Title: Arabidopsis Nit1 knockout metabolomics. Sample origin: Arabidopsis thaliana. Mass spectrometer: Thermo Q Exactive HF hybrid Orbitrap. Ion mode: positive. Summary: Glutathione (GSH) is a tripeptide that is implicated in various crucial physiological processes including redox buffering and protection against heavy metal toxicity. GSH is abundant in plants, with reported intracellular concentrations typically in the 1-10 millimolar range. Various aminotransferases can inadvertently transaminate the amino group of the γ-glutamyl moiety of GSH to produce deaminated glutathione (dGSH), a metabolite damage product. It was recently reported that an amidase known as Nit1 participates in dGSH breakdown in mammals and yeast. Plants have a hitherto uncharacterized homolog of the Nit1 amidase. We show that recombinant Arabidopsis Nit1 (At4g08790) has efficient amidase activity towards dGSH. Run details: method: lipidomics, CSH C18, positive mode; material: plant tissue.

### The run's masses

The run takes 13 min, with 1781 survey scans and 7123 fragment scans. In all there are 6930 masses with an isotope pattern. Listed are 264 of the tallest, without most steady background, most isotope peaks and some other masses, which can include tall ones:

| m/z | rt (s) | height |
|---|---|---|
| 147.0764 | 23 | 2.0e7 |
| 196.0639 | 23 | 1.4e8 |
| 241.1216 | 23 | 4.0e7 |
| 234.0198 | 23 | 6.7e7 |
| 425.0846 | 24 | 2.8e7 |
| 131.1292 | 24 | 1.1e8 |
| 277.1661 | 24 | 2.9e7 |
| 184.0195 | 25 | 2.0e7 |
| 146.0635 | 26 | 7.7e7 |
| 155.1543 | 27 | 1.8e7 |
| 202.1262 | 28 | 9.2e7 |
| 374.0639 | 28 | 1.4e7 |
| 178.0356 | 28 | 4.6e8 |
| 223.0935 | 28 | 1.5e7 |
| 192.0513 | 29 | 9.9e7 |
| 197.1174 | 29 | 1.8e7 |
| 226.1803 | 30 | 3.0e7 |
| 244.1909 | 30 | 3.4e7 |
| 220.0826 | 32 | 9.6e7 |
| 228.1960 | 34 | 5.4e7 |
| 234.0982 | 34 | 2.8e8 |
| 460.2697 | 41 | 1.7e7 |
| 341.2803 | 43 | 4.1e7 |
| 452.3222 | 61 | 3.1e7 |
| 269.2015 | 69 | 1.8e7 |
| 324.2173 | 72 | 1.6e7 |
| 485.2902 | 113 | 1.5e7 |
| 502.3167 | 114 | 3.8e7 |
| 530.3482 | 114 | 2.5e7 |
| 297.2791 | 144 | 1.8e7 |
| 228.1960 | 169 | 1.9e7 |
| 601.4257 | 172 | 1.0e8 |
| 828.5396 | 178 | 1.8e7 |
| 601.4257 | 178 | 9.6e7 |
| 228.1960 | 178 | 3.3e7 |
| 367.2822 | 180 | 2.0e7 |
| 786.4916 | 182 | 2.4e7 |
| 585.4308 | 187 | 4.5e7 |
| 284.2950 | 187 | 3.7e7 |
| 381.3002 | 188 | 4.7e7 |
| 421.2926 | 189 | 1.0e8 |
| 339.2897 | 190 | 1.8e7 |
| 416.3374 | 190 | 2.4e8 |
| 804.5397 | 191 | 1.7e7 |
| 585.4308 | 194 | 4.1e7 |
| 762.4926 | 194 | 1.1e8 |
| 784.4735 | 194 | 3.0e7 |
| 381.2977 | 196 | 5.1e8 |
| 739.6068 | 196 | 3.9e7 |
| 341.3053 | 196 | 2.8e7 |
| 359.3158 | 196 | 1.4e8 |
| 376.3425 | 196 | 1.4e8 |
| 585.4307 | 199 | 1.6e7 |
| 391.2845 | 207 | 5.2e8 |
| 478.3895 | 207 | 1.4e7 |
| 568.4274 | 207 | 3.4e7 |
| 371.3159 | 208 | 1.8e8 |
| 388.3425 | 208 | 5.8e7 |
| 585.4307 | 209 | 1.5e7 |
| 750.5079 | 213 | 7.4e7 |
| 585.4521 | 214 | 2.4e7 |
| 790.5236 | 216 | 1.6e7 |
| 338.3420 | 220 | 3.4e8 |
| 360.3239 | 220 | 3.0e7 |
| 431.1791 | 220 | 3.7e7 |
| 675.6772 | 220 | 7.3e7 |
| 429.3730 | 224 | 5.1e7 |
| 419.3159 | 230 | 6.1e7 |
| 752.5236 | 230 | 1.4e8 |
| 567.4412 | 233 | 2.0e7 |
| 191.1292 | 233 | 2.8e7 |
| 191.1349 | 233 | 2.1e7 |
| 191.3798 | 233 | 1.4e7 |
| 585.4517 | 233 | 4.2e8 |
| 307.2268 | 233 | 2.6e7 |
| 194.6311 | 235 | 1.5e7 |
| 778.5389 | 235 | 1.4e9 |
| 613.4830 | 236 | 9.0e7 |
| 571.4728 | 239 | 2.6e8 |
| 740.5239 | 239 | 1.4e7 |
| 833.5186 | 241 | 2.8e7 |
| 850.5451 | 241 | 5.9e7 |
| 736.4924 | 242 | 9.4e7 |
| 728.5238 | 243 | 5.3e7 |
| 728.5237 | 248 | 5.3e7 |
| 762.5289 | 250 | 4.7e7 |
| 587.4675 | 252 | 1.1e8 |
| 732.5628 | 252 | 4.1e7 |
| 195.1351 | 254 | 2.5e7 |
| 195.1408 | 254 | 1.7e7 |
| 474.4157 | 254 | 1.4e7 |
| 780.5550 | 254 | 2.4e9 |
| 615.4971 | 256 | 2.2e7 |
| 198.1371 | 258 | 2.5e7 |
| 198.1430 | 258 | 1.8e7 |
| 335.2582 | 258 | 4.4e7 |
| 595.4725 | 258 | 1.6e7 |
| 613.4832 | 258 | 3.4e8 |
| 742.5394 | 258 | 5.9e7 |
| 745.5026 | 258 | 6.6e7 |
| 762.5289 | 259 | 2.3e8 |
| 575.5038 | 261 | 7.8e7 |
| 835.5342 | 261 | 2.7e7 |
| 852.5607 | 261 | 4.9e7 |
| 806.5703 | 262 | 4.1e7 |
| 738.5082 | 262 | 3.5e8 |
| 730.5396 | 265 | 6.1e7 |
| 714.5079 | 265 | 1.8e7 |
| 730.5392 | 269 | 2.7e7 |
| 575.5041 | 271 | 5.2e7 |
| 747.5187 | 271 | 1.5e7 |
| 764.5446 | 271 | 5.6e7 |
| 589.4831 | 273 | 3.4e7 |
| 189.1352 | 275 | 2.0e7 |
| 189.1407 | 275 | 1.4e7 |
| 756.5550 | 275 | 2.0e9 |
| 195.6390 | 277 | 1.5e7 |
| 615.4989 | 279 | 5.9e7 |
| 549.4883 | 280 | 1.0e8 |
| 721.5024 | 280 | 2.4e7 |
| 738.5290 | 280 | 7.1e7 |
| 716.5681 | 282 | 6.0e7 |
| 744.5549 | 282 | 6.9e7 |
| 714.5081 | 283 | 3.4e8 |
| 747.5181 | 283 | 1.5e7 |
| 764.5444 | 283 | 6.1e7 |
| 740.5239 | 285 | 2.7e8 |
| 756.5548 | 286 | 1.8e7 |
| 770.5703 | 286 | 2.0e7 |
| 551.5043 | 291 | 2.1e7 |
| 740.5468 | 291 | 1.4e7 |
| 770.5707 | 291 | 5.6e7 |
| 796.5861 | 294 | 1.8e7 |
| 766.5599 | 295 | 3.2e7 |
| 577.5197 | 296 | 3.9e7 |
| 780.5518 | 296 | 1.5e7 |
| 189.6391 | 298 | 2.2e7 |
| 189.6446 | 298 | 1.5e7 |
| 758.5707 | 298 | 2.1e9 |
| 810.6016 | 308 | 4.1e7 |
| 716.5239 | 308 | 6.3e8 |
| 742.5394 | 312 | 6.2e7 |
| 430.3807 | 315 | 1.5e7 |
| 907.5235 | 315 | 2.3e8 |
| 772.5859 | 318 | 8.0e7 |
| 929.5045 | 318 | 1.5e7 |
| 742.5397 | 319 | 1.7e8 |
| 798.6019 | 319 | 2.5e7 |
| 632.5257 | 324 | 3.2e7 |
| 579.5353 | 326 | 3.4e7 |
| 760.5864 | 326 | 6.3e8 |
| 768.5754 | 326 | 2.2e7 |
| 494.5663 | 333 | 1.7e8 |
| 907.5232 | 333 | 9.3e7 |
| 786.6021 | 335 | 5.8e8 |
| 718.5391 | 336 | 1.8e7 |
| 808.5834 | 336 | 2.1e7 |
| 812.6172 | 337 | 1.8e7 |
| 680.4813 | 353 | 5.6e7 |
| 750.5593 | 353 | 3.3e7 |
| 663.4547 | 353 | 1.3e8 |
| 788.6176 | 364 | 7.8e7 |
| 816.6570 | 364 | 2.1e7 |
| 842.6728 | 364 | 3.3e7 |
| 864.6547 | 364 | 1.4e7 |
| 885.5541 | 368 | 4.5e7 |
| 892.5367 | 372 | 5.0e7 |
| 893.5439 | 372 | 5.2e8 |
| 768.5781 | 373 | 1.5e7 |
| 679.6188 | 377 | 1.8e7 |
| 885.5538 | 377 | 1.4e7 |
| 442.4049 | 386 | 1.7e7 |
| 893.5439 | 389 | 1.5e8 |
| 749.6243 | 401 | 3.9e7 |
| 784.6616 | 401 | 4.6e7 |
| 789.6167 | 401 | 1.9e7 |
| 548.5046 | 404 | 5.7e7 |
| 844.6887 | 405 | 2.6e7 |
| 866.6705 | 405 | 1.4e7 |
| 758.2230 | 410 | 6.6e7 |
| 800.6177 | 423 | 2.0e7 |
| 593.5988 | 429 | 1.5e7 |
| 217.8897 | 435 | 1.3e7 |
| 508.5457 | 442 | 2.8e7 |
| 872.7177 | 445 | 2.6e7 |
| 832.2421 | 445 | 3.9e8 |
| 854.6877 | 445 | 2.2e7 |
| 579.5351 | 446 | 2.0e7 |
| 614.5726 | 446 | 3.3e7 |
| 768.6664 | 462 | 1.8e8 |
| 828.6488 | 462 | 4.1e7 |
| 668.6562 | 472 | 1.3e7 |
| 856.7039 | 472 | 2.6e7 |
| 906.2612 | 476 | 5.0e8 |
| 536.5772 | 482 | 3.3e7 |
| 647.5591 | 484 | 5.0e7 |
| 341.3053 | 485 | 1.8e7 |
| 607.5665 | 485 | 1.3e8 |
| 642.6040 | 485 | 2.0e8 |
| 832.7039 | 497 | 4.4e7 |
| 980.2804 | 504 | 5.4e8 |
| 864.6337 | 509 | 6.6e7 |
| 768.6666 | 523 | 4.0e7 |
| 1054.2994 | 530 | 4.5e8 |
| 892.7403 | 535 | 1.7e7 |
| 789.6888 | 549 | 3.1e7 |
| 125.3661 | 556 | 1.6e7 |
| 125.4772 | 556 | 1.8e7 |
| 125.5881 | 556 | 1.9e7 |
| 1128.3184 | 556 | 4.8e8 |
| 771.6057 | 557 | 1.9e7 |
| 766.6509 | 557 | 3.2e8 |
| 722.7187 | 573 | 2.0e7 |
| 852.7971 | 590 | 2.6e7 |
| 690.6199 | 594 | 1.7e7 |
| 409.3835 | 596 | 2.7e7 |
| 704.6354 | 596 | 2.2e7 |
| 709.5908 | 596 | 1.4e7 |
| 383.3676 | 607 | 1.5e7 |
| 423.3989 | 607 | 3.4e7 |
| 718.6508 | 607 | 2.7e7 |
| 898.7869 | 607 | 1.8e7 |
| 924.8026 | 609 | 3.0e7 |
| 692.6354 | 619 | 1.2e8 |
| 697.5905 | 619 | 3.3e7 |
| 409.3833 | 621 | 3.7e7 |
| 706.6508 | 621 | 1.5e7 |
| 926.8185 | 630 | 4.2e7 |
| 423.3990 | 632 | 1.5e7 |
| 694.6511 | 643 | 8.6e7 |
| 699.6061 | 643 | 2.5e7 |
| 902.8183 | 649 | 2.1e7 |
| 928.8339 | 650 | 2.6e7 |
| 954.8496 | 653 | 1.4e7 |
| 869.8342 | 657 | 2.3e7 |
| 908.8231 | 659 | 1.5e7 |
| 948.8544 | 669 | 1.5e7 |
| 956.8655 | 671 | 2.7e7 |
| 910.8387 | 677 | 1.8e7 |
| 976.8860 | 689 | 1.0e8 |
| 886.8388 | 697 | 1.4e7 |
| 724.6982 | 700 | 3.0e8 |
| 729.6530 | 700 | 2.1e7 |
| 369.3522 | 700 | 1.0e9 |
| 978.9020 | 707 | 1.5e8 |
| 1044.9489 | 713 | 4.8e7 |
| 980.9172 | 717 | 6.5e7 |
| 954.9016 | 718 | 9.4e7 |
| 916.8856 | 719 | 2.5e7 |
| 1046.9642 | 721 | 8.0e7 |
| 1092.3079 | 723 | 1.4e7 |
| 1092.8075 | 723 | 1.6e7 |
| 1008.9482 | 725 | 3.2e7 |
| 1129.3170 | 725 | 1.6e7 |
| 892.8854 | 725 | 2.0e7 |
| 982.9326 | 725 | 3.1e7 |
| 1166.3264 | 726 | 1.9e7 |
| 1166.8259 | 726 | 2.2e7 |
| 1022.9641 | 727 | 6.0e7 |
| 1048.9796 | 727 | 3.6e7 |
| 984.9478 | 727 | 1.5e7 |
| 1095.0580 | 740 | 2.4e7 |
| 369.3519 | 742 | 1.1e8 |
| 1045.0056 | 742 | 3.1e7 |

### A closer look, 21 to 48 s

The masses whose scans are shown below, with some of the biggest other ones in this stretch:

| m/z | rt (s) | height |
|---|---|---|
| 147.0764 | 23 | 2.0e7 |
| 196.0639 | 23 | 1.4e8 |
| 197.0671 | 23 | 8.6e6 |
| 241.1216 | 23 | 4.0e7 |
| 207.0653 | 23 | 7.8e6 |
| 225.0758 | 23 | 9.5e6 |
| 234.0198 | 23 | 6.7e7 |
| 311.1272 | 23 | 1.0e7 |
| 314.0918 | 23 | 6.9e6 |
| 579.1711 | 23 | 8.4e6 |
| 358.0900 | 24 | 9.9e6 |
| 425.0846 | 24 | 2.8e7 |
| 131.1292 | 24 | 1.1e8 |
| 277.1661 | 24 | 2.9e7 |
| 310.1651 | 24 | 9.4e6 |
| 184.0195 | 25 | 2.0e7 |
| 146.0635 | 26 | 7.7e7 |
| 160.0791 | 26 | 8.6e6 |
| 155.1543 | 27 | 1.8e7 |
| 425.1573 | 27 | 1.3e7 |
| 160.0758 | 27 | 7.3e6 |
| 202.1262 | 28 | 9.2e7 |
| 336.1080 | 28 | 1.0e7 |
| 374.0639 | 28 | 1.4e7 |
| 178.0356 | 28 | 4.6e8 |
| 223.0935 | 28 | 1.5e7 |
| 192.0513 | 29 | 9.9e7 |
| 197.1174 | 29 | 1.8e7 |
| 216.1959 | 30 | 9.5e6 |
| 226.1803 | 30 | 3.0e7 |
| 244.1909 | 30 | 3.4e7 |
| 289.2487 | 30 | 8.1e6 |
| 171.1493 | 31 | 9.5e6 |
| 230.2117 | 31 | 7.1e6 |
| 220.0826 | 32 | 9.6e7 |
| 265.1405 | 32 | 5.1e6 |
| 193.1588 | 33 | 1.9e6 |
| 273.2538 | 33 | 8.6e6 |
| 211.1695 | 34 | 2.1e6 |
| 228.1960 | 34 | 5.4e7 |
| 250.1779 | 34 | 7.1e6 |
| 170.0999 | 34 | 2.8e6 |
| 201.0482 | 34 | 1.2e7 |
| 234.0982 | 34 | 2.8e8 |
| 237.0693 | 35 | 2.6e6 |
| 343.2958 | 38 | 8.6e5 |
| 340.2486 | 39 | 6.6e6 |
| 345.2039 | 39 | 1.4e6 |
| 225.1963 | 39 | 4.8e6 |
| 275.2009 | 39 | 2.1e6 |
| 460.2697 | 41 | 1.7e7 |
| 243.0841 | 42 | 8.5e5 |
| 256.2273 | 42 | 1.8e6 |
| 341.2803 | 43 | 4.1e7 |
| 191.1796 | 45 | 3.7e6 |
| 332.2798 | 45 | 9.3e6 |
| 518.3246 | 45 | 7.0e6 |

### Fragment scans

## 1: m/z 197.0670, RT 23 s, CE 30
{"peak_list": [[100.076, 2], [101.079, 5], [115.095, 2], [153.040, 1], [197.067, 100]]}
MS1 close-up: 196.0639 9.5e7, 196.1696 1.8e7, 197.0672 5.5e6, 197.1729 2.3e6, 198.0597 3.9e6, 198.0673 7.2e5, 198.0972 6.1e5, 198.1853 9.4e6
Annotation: Composition C6H14NO4S+; not identified further. The selected precursor is its M+1 isotope peak.

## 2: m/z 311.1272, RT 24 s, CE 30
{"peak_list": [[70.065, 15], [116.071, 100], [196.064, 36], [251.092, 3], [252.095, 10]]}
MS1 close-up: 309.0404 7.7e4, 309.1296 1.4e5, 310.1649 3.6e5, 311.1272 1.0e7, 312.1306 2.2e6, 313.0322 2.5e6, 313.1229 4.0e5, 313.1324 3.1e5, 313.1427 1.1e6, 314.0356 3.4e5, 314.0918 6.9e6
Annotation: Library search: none. Tentative formulas, best first: C11H23N2O6S+ 0.64. If right, neutral C11H22N2O6S, [M+H]+. If C11H23N2O6S+: assigned ions: 196.064 C6H14NO4S+, 116.071 C5H10NO2+, 70.065 C4H8N+.

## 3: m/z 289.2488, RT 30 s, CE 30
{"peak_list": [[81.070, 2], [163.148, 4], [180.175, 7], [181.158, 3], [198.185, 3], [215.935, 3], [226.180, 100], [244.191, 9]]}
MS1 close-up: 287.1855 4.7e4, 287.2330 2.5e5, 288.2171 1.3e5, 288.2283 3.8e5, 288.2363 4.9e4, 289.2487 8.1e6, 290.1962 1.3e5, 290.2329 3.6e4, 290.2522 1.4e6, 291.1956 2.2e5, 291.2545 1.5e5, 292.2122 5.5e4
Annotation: Ion formula probably C15H33N2O3+. Estimated probability 0.61.
Peak assignments: m/z 244.191 C13H26NO3+; m/z 226.180 C13H24NO2+; m/z 180.175 C12H22N+; m/z 163.148 C12H19+

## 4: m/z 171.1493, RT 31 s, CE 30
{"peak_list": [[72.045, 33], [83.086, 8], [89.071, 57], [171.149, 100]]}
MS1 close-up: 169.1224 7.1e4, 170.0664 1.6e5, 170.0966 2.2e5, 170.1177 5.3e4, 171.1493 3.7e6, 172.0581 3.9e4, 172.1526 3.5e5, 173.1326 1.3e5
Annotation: C9H19N2O+; most likely C9H18N2O as [M+H]+. No structure assigned. Estimated probability 0.90.
Peak assignments: m/z 171.149 precursor; m/z 89.071 C3H9N2O+; m/z 83.086 C6H11+; m/z 72.045 C3H6NO+
Ranked candidates for C9H18N2O [M+H]+: 3-Cyclohexyl-1,1-dimethylurea, CN(C)C(=O)NC1CCCCC1, p=0.28; other, p=0.72

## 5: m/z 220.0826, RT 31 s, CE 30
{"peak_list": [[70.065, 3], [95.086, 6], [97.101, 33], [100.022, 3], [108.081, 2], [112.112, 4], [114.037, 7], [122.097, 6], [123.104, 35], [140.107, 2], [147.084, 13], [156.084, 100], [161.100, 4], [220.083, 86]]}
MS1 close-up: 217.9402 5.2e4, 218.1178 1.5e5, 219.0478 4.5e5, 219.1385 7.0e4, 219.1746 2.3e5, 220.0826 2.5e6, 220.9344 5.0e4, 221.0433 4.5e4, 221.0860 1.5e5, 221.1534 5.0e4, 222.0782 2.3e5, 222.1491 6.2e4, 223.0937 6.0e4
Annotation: C9H17NOS2, [M+H]+: 7-Methylsulfinylheptyl isothiocyanate or an isomer (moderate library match). O=S(C)CCCCCCCN=C=S.
Peak assignments: m/z 220.083 precursor; m/z 156.084 C8H14NS+; m/z 147.084 C7H15OS+; m/z 122.097 C8H12N+; m/z 114.037 C5H8NS+; m/z 112.112 C7H14N+; m/z 108.081 C7H10N+; m/z 100.022 C4H6NS+; m/z 97.101 C7H13+; m/z 95.086 C7H11+

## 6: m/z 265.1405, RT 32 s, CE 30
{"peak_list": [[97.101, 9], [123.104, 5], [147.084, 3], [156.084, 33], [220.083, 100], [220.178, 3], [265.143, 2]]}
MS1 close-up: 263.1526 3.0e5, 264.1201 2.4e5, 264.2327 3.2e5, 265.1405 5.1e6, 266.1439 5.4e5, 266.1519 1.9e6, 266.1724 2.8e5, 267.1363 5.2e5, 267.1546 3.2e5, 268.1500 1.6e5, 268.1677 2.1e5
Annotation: Ion formula probably C11H25N2OS2+. Another ion of the same compound would help confirm this. Estimated probability 0.70.
Peak assignments: m/z 265.143 precursor; m/z 220.083 C9H18NOS2+; m/z 156.084 C8H14NS+; m/z 97.101 C7H13+

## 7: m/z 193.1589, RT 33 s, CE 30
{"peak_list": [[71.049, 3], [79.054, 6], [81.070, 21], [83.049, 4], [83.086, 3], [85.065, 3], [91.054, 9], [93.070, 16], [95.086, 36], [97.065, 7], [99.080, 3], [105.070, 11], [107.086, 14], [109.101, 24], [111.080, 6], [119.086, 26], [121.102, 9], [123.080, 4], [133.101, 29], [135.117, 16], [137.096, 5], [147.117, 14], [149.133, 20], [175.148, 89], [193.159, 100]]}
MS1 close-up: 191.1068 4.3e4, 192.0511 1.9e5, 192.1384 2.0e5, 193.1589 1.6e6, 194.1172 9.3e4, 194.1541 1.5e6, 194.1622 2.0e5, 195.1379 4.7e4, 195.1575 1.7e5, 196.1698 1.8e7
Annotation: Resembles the [M+H-2H2O]+ spectrum of 12-Hydroxy lauric acid (O=C(O)CCCCCCCCCCCO, m/z 181.1587); the precursor differs by +C. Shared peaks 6, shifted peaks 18. That gives C13H21O+. The formula is firmer than the structure.
Peak assignments: m/z 193.159 precursor; m/z 175.148 C13H19+; m/z 149.133 C11H17+; m/z 147.117 C11H15+; m/z 137.096 C9H13O+; m/z 135.117 C10H15+; m/z 133.101 C10H13+; m/z 123.080 C8H11O+; m/z 119.086 C9H11+; m/z 111.080 C7H11O+; m/z 109.101 C8H13+; m/z 107.086 C8H11+; m/z 105.070 C8H9+; m/z 99.080 C6H11O+; m/z 97.065 C6H9O+; m/z 95.086 C7H11+; m/z 93.070 C7H9+; m/z 91.054 C7H7+; m/z 85.065 C5H9O+; m/z 83.086 C6H11+; m/z 83.049 C5H7O+; m/z 81.070 C6H9+; m/z 79.054 C6H7+; m/z 71.049 C4H7O+

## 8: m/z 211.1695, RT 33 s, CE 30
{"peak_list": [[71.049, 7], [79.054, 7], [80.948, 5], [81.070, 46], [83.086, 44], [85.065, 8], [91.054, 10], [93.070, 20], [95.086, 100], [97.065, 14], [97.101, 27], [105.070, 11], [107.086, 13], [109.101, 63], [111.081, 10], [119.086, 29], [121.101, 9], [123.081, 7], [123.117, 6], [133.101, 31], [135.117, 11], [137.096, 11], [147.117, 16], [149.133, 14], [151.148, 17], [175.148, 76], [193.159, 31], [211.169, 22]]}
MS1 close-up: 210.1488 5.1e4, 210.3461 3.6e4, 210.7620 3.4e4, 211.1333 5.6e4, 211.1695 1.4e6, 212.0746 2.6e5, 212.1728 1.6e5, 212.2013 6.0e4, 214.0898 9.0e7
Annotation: Composition C13H23O2+; not identified further. Estimated probability 1.00.
Peak assignments: m/z 211.169 precursor; m/z 193.159 C13H21O+; m/z 175.148 C13H19+; m/z 151.148 C11H19+; m/z 149.133 C11H17+; m/z 147.117 C11H15+; m/z 137.096 C9H13O+; m/z 135.117 C10H15+; m/z 133.101 C10H13+; m/z 123.117 C9H15+; m/z 123.081 C8H11O+; m/z 111.081 C7H11O+; m/z 109.101 C8H13+; m/z 107.086 C8H11+; m/z 105.070 C8H9+; m/z 97.101 C7H13+; m/z 97.065 C6H9O+; m/z 95.086 C7H11+; m/z 93.070 C7H9+; m/z 91.054 C7H7+; m/z 85.065 C5H9O+; m/z 83.086 C6H11+; m/z 81.070 C6H9+; m/z 79.054 C6H7+; m/z 71.049 C4H7O+

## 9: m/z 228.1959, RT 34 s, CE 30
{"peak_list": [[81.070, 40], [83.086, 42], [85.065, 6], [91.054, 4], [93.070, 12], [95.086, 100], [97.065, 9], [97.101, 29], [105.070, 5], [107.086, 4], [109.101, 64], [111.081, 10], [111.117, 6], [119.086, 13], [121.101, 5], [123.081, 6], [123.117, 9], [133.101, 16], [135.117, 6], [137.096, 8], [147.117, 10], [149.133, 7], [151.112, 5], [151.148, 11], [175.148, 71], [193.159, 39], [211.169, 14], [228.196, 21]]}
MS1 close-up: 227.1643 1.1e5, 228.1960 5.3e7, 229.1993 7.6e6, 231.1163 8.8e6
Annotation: Comes out with scan 8, and the two masses fit one molecule, C13H22O2, as [M+H]+ there and [M+NH4]+ here. The ion is then C13H26NO2+.
Peak assignments: m/z 228.196 precursor; m/z 211.169 C13H23O2+; m/z 193.159 C13H21O+; m/z 175.148 C13H19+; m/z 151.148 C11H19+; m/z 151.112 C10H15O+; m/z 149.133 C11H17+; m/z 147.117 C11H15+; m/z 135.117 C10H15+; m/z 133.101 C10H13+; m/z 123.117 C9H15+; m/z 123.081 C8H11O+; m/z 119.086 C9H11+; m/z 111.117 C8H15+; m/z 111.081 C7H11O+; m/z 109.101 C8H13+; m/z 107.086 C8H11+; m/z 105.070 C8H9+; m/z 97.101 C7H13+; m/z 97.065 C6H9O+; m/z 95.086 C7H11+; m/z 93.070 C7H9+; m/z 91.054 C7H7+; m/z 85.065 C5H9O+; m/z 83.086 C6H11+; m/z 81.070 C6H9+

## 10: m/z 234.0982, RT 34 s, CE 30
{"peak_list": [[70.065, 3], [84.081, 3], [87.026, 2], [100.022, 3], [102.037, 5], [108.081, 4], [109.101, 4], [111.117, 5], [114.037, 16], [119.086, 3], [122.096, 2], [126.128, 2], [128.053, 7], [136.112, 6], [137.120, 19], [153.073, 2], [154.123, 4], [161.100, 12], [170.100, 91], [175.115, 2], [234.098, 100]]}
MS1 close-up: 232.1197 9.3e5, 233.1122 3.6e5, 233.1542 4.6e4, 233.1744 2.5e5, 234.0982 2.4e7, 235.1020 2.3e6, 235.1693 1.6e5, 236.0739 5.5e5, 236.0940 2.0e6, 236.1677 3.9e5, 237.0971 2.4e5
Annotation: Level 3: C10H19NOS2 | [M+H]+ | 1-isothiocyanato-8-methanesulfinyloctane or isomer | CS(=O)CCCCCCCCN=C=S.
Peak assignments: m/z 234.098 precursor; m/z 175.115 C9H19OS+; m/z 170.100 C9H16NS+; m/z 161.100 C8H17OS+; m/z 153.073 C9H13S+; m/z 136.112 C9H14N+; m/z 128.053 C6H10NS+; m/z 126.128 C8H16N+; m/z 122.096 C8H12N+; m/z 119.086 C9H11+; m/z 114.037 C5H8NS+

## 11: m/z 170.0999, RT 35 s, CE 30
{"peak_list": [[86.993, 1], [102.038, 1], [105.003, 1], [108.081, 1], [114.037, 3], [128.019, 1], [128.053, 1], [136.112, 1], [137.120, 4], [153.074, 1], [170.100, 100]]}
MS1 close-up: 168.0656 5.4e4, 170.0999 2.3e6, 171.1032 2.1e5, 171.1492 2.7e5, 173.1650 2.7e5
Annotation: Elutes with scan 10, whose fragments include this mass, so it may be a piece formed before the scan. Going by this scan only: Composition C9H16NS+; not identified further. Possibly formed in the source. Estimated probability 0.97.
Peak assignments: m/z 170.100 precursor; m/z 153.074 C9H13S+; m/z 136.112 C9H14N+; m/z 128.053 C6H10NS+; m/z 114.037 C5H8NS+; m/z 108.081 C7H10N+; m/z 102.038 C4H8NS+

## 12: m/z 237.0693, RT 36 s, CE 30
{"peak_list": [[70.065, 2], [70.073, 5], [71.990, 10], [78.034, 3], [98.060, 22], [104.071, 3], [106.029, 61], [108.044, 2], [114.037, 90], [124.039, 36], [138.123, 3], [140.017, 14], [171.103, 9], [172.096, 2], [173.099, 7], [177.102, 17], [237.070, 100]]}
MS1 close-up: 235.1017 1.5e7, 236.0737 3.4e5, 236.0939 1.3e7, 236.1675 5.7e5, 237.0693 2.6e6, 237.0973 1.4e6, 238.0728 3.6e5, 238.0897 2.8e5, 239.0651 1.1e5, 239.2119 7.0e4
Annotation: C11H13N2O2S+; most likely C11H12N2O2S as [M+H]+. No structure assigned. Estimated probability 0.88.
Peak assignments: m/z 237.070 precursor; m/z 177.102 C10H13N2O+; m/z 140.017 C6H6NOS+; m/z 124.039 C6H6NO2+; m/z 114.037 C5H8NS+; m/z 106.029 C6H4NO+; m/z 98.060 C5H8NO+; m/z 71.990 C2H2NS+
Ranked candidates for C11H12N2O2S [M+H]+: O=C(OC(=S)N1CCCC1)c1cccnc1 (in silico), p=0.14; O=C(OCCCCN=C=S)c1cccnc1 (in silico), p=0.04; O=C([O-])c1ccc[n+](CCCCN=C=S)c1 (in silico), p=0.03; other, p=0.79

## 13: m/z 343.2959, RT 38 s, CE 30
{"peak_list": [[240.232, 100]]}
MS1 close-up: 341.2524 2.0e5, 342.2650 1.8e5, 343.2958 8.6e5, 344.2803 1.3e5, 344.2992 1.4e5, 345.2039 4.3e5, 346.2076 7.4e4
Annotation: Composition C19H39N2O3+; not identified further. Estimated probability 1.00.
Peak assignments: m/z 240.232 C15H30NO+

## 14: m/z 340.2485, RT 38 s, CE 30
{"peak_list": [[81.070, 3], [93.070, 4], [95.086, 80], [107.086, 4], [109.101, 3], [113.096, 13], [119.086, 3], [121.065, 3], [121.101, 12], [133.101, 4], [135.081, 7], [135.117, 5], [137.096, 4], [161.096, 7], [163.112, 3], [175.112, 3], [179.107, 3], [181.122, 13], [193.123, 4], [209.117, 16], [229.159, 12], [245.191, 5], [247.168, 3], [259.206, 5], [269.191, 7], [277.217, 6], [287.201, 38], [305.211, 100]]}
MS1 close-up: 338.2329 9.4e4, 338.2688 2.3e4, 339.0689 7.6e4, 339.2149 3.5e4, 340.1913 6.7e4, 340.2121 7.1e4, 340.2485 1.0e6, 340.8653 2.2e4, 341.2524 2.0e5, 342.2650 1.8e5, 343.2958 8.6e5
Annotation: Composition C19H34NO4+; not identified further. Estimated probability 1.00.
Peak assignments: m/z 305.211 C19H29O3+; m/z 287.201 C19H27O2+; m/z 277.217 C18H29O2+; m/z 269.191 C19H25O+; m/z 259.206 C18H27O+; m/z 245.191 C17H25O+; m/z 229.159 C16H21O+; m/z 209.117 C12H17O3+; m/z 193.123 C12H17O2+; m/z 181.122 C11H17O2+; m/z 161.096 C11H13O+; m/z 135.117 C10H15+; m/z 135.081 C9H11O+; m/z 113.096 C7H13O+; m/z 107.086 C8H11+; m/z 95.086 C7H11+

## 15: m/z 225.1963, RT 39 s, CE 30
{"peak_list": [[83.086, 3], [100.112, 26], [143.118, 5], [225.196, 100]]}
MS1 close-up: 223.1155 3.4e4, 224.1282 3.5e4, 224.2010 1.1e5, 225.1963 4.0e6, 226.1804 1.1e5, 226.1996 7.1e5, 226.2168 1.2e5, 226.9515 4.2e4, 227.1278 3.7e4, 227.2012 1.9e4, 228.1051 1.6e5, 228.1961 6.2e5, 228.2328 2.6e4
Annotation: [M+H]+ of C13H24N2O: Dicyclohexylurea, O=C(NC1CCCCC1)NC1CCCCC1. Estimated probability 0.98. Class: Organic carbonic acids and derivatives.
Peak assignments: m/z 225.196 precursor; m/z 143.118 C7H15N2O+ from *NC(=O)NC1CCCCC1; m/z 100.112 C6H14N+ from *NC1CCCCC1; m/z 83.086 C6H11+ from *C1CCCCC1
Ranked candidates for C13H24N2O [M+H]+: Dicyclohexylurea, O=C(NC1CCCCC1)NC1CCCCC1, p=0.98; other, p=0.02

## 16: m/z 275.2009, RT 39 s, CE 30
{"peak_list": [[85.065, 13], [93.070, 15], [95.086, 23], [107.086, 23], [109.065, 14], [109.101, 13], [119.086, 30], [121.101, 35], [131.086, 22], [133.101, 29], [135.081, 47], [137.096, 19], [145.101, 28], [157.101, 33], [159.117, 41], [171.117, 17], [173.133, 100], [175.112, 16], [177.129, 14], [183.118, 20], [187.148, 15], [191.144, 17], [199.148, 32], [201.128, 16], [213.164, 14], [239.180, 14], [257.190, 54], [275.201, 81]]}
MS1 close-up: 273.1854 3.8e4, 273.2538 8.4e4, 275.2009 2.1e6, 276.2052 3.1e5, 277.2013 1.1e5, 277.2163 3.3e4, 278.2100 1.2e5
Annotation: Composition C18H27O2+; not identified further. Estimated probability 1.00. Class: Prenol lipids.
Peak assignments: m/z 275.201 precursor; m/z 257.190 C18H25O+; m/z 239.180 C18H23+; m/z 213.164 C16H21+; m/z 201.128 C14H17O+; m/z 199.148 C15H19+; m/z 191.144 C13H19O+; m/z 187.148 C14H19+; m/z 177.129 C12H17O+; m/z 175.112 C12H15O+; m/z 173.133 C13H17+; m/z 171.117 C13H15+; m/z 159.117 C12H15+; m/z 157.101 C12H13+; m/z 145.101 C11H13+; m/z 137.096 C9H13O+; m/z 135.081 C9H11O+; m/z 133.101 C10H13+; m/z 131.086 C10H11+; m/z 119.086 C9H11+; m/z 109.101 C8H13+; m/z 109.065 C7H9O+; m/z 107.086 C8H11+; m/z 95.086 C7H11+; m/z 93.070 C7H9+; m/z 85.065 C5H9O+

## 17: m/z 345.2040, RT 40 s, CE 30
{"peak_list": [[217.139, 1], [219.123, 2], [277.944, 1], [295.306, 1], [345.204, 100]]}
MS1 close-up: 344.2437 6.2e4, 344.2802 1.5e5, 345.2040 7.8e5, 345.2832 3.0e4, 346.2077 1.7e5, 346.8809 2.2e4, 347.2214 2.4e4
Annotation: Composition C19H30NaO4+; not identified further. Another ion of the same compound would help confirm this.

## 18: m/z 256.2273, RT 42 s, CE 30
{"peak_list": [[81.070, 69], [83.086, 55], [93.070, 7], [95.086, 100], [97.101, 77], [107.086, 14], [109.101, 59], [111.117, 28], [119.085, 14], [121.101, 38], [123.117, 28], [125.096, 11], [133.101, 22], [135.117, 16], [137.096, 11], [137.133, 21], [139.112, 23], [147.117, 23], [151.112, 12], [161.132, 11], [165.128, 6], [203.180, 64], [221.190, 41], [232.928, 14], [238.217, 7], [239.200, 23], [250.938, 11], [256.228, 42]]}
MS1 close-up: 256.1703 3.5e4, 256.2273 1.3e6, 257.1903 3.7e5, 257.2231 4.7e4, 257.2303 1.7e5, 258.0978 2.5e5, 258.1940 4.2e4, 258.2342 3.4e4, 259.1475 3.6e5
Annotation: Composition C15H30NO2+; not identified further. Estimated probability 0.99.
Peak assignments: m/z 256.228 precursor; m/z 239.200 C15H27O2+; m/z 238.217 C15H28NO+; m/z 221.190 C15H25O+; m/z 203.180 C15H23+; m/z 161.132 C12H17+; m/z 139.112 C9H15O+; m/z 137.133 C10H17+; m/z 137.096 C9H13O+; m/z 135.117 C10H15+; m/z 133.101 C10H13+; m/z 125.096 C8H13O+; m/z 123.117 C9H15+; m/z 119.085 C9H11+; m/z 111.117 C8H15+; m/z 109.101 C8H13+; m/z 107.086 C8H11+; m/z 97.101 C7H13+; m/z 95.086 C7H11+; m/z 93.070 C7H9+; m/z 83.086 C6H11+; m/z 81.070 C6H9+

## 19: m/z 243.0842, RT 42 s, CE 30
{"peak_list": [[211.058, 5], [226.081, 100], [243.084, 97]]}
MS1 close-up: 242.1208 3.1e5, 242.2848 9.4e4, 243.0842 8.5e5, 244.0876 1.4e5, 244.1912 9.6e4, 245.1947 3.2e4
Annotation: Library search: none. Tentative formulas, best first: C15H15OS+ 0.66.

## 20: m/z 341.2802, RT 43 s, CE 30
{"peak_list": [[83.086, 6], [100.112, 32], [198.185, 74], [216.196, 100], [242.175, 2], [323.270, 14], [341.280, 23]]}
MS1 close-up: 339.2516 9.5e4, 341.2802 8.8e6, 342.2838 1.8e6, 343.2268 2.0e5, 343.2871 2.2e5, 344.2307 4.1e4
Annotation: [M+H]+, C19H36N2O3, O=C(O)CCCCCCCCCCCN=C(O)NC1CCCCC1, CUDA (internal standard) [level 2] The spectrum does not place double bonds or branches.
Peak assignments: m/z 341.280 precursor; m/z 323.270 C19H35N2O2+; m/z 242.175 C13H24NO3+; m/z 216.196 C12H26NO2+; m/z 198.185 C12H24NO+; m/z 100.112 C6H14N+; m/z 83.086 C6H11+

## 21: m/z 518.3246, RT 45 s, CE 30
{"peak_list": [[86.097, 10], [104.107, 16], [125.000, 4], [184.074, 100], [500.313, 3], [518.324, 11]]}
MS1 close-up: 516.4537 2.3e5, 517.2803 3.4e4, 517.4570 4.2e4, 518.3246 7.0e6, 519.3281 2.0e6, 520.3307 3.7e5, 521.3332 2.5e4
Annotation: Level 3: LPC 18:3 | C26H48NO7P | [M+H]+.
Peak assignments: m/z 518.324 precursor; m/z 184.074 C5H15NO4P+; m/z 125.000 C2H6O4P+; m/z 104.107 C5H14NO+; m/z 86.097 C5H12N+

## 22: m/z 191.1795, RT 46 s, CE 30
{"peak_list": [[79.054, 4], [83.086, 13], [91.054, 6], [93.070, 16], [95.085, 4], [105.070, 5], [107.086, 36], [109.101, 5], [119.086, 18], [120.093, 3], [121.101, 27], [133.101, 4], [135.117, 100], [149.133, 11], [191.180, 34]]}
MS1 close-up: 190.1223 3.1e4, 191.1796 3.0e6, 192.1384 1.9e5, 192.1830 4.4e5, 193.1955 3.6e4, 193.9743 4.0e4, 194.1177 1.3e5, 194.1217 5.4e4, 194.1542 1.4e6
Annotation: Composition C14H23+; not identified further. Possibly formed in the source. Estimated probability 1.00.
Peak assignments: m/z 191.180 precursor; m/z 149.133 C11H17+; m/z 135.117 C10H15+; m/z 119.086 C9H11+; m/z 109.101 C8H13+; m/z 107.086 C8H11+; m/z 105.070 C8H9+; m/z 95.085 C7H11+; m/z 93.070 C7H9+; m/z 91.054 C7H7+; m/z 83.086 C6H11+; m/z 79.054 C6H7+

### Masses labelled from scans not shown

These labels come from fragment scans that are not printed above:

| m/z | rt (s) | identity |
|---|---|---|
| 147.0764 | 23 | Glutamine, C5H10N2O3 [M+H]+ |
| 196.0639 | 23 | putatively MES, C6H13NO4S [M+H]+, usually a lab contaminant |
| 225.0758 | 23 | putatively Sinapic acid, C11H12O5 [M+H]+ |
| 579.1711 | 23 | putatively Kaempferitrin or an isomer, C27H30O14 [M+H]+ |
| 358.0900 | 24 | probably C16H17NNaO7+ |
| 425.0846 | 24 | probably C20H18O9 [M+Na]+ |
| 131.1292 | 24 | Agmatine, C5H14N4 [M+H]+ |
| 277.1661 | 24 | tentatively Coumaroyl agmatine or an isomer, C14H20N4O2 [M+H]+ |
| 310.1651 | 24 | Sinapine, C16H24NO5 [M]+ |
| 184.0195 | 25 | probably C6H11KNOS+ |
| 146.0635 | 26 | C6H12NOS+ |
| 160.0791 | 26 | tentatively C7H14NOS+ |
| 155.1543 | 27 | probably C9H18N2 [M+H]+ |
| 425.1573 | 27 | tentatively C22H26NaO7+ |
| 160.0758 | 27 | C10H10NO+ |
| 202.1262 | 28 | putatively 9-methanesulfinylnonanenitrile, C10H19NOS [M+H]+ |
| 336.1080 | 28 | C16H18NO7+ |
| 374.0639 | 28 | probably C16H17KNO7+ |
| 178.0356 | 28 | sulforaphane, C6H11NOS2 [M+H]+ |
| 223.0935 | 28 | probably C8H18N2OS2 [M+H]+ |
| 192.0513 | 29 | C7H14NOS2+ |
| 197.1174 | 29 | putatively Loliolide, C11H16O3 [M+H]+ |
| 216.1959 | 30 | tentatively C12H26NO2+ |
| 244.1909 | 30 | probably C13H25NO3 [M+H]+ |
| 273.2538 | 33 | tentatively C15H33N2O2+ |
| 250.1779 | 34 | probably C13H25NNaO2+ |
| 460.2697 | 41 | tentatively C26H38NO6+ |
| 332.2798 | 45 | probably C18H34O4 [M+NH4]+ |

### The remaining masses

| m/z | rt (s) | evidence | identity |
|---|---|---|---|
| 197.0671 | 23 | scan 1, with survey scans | probably an isotope peak of 196.0639 |
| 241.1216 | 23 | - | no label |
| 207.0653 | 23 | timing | probably [M+H-H2O]+ of the molecule that gives 225.0758 (putatively Sinapic acid) |
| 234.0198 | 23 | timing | probably [M+K]+ of the molecule that gives 196.0639 (putatively MES), usually a lab contaminant |
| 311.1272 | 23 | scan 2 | no label |
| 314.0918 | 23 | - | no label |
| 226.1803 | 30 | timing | probably [M+H-H2O]+ of the molecule that gives 244.1909 (C13H25NO3) |
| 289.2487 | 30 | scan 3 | tentatively C15H33N2O3+ |
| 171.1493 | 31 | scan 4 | probably C9H18N2O [M+H]+ |
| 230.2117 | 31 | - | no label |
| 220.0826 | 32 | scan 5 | tentatively 7-Methylsulfinylheptyl isothiocyanate or an isomer, C9H17NOS2 [M+H]+ |
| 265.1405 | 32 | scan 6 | tentatively C11H25N2OS2+ |
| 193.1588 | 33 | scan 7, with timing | C13H21O+, probably an in-source fragment of the molecule that gives 228.1960 (C13H26NO2+) |
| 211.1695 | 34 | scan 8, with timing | C13H23O2+, probably an in-source fragment of the molecule that gives 228.1960 (C13H26NO2+) |
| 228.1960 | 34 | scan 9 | C13H26NO2+ |
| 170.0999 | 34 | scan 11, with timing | C9H16NS+, probably an in-source fragment of the molecule that gives 234.0982 (tentatively 1-isothiocyanato-8-methanesulfinyloctane or an isomer) |
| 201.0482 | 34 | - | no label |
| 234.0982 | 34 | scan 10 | tentatively 1-isothiocyanato-8-methanesulfinyloctane or an isomer, C10H19NOS2 [M+H]+ |
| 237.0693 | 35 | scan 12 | probably C11H12N2O2S [M+H]+ |
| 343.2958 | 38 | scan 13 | C19H39N2O3+ |
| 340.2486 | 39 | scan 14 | C19H34NO4+ |
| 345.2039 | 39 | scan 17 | probably C19H30NaO4+ |
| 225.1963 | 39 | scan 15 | Dicyclohexylurea, C13H24N2O [M+H]+, usually a lab contaminant |
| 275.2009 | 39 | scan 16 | C18H27O2+ |
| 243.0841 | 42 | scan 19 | no label |
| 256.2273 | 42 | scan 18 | C15H30NO2+ |
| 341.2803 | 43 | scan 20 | putatively CUDA (internal standard) or an isomer, C19H36N2O3 [M+H]+, often an added standard |
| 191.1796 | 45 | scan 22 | C14H23+ |
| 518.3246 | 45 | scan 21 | LPC 18:3, C26H48NO7P [M+H]+ |

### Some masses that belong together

- At 23 s, 2 masses probably come from one molecule, putatively MES (C6H13NO4S), usually a lab contaminant: 196.0639 [M+H]+ and 234.0198 [M+K]+.
- At 23 s, 2 masses probably come from one molecule, putatively Sinapic acid (C11H12O5): 225.0758 [M+H]+ and 207.0653 [M+H-H2O]+.
- At 30 s, 2 masses probably come from one molecule, C13H25NO3: 244.1909 [M+H]+ and 226.1803 [M+H-H2O]+.
- At 34 s, 2 masses probably come from one molecule, tentatively 1-isothiocyanato-8-methanesulfinyloctane or an isomer (C10H19NOS2): 234.0982 [M+H]+ and 170.0999 fragment.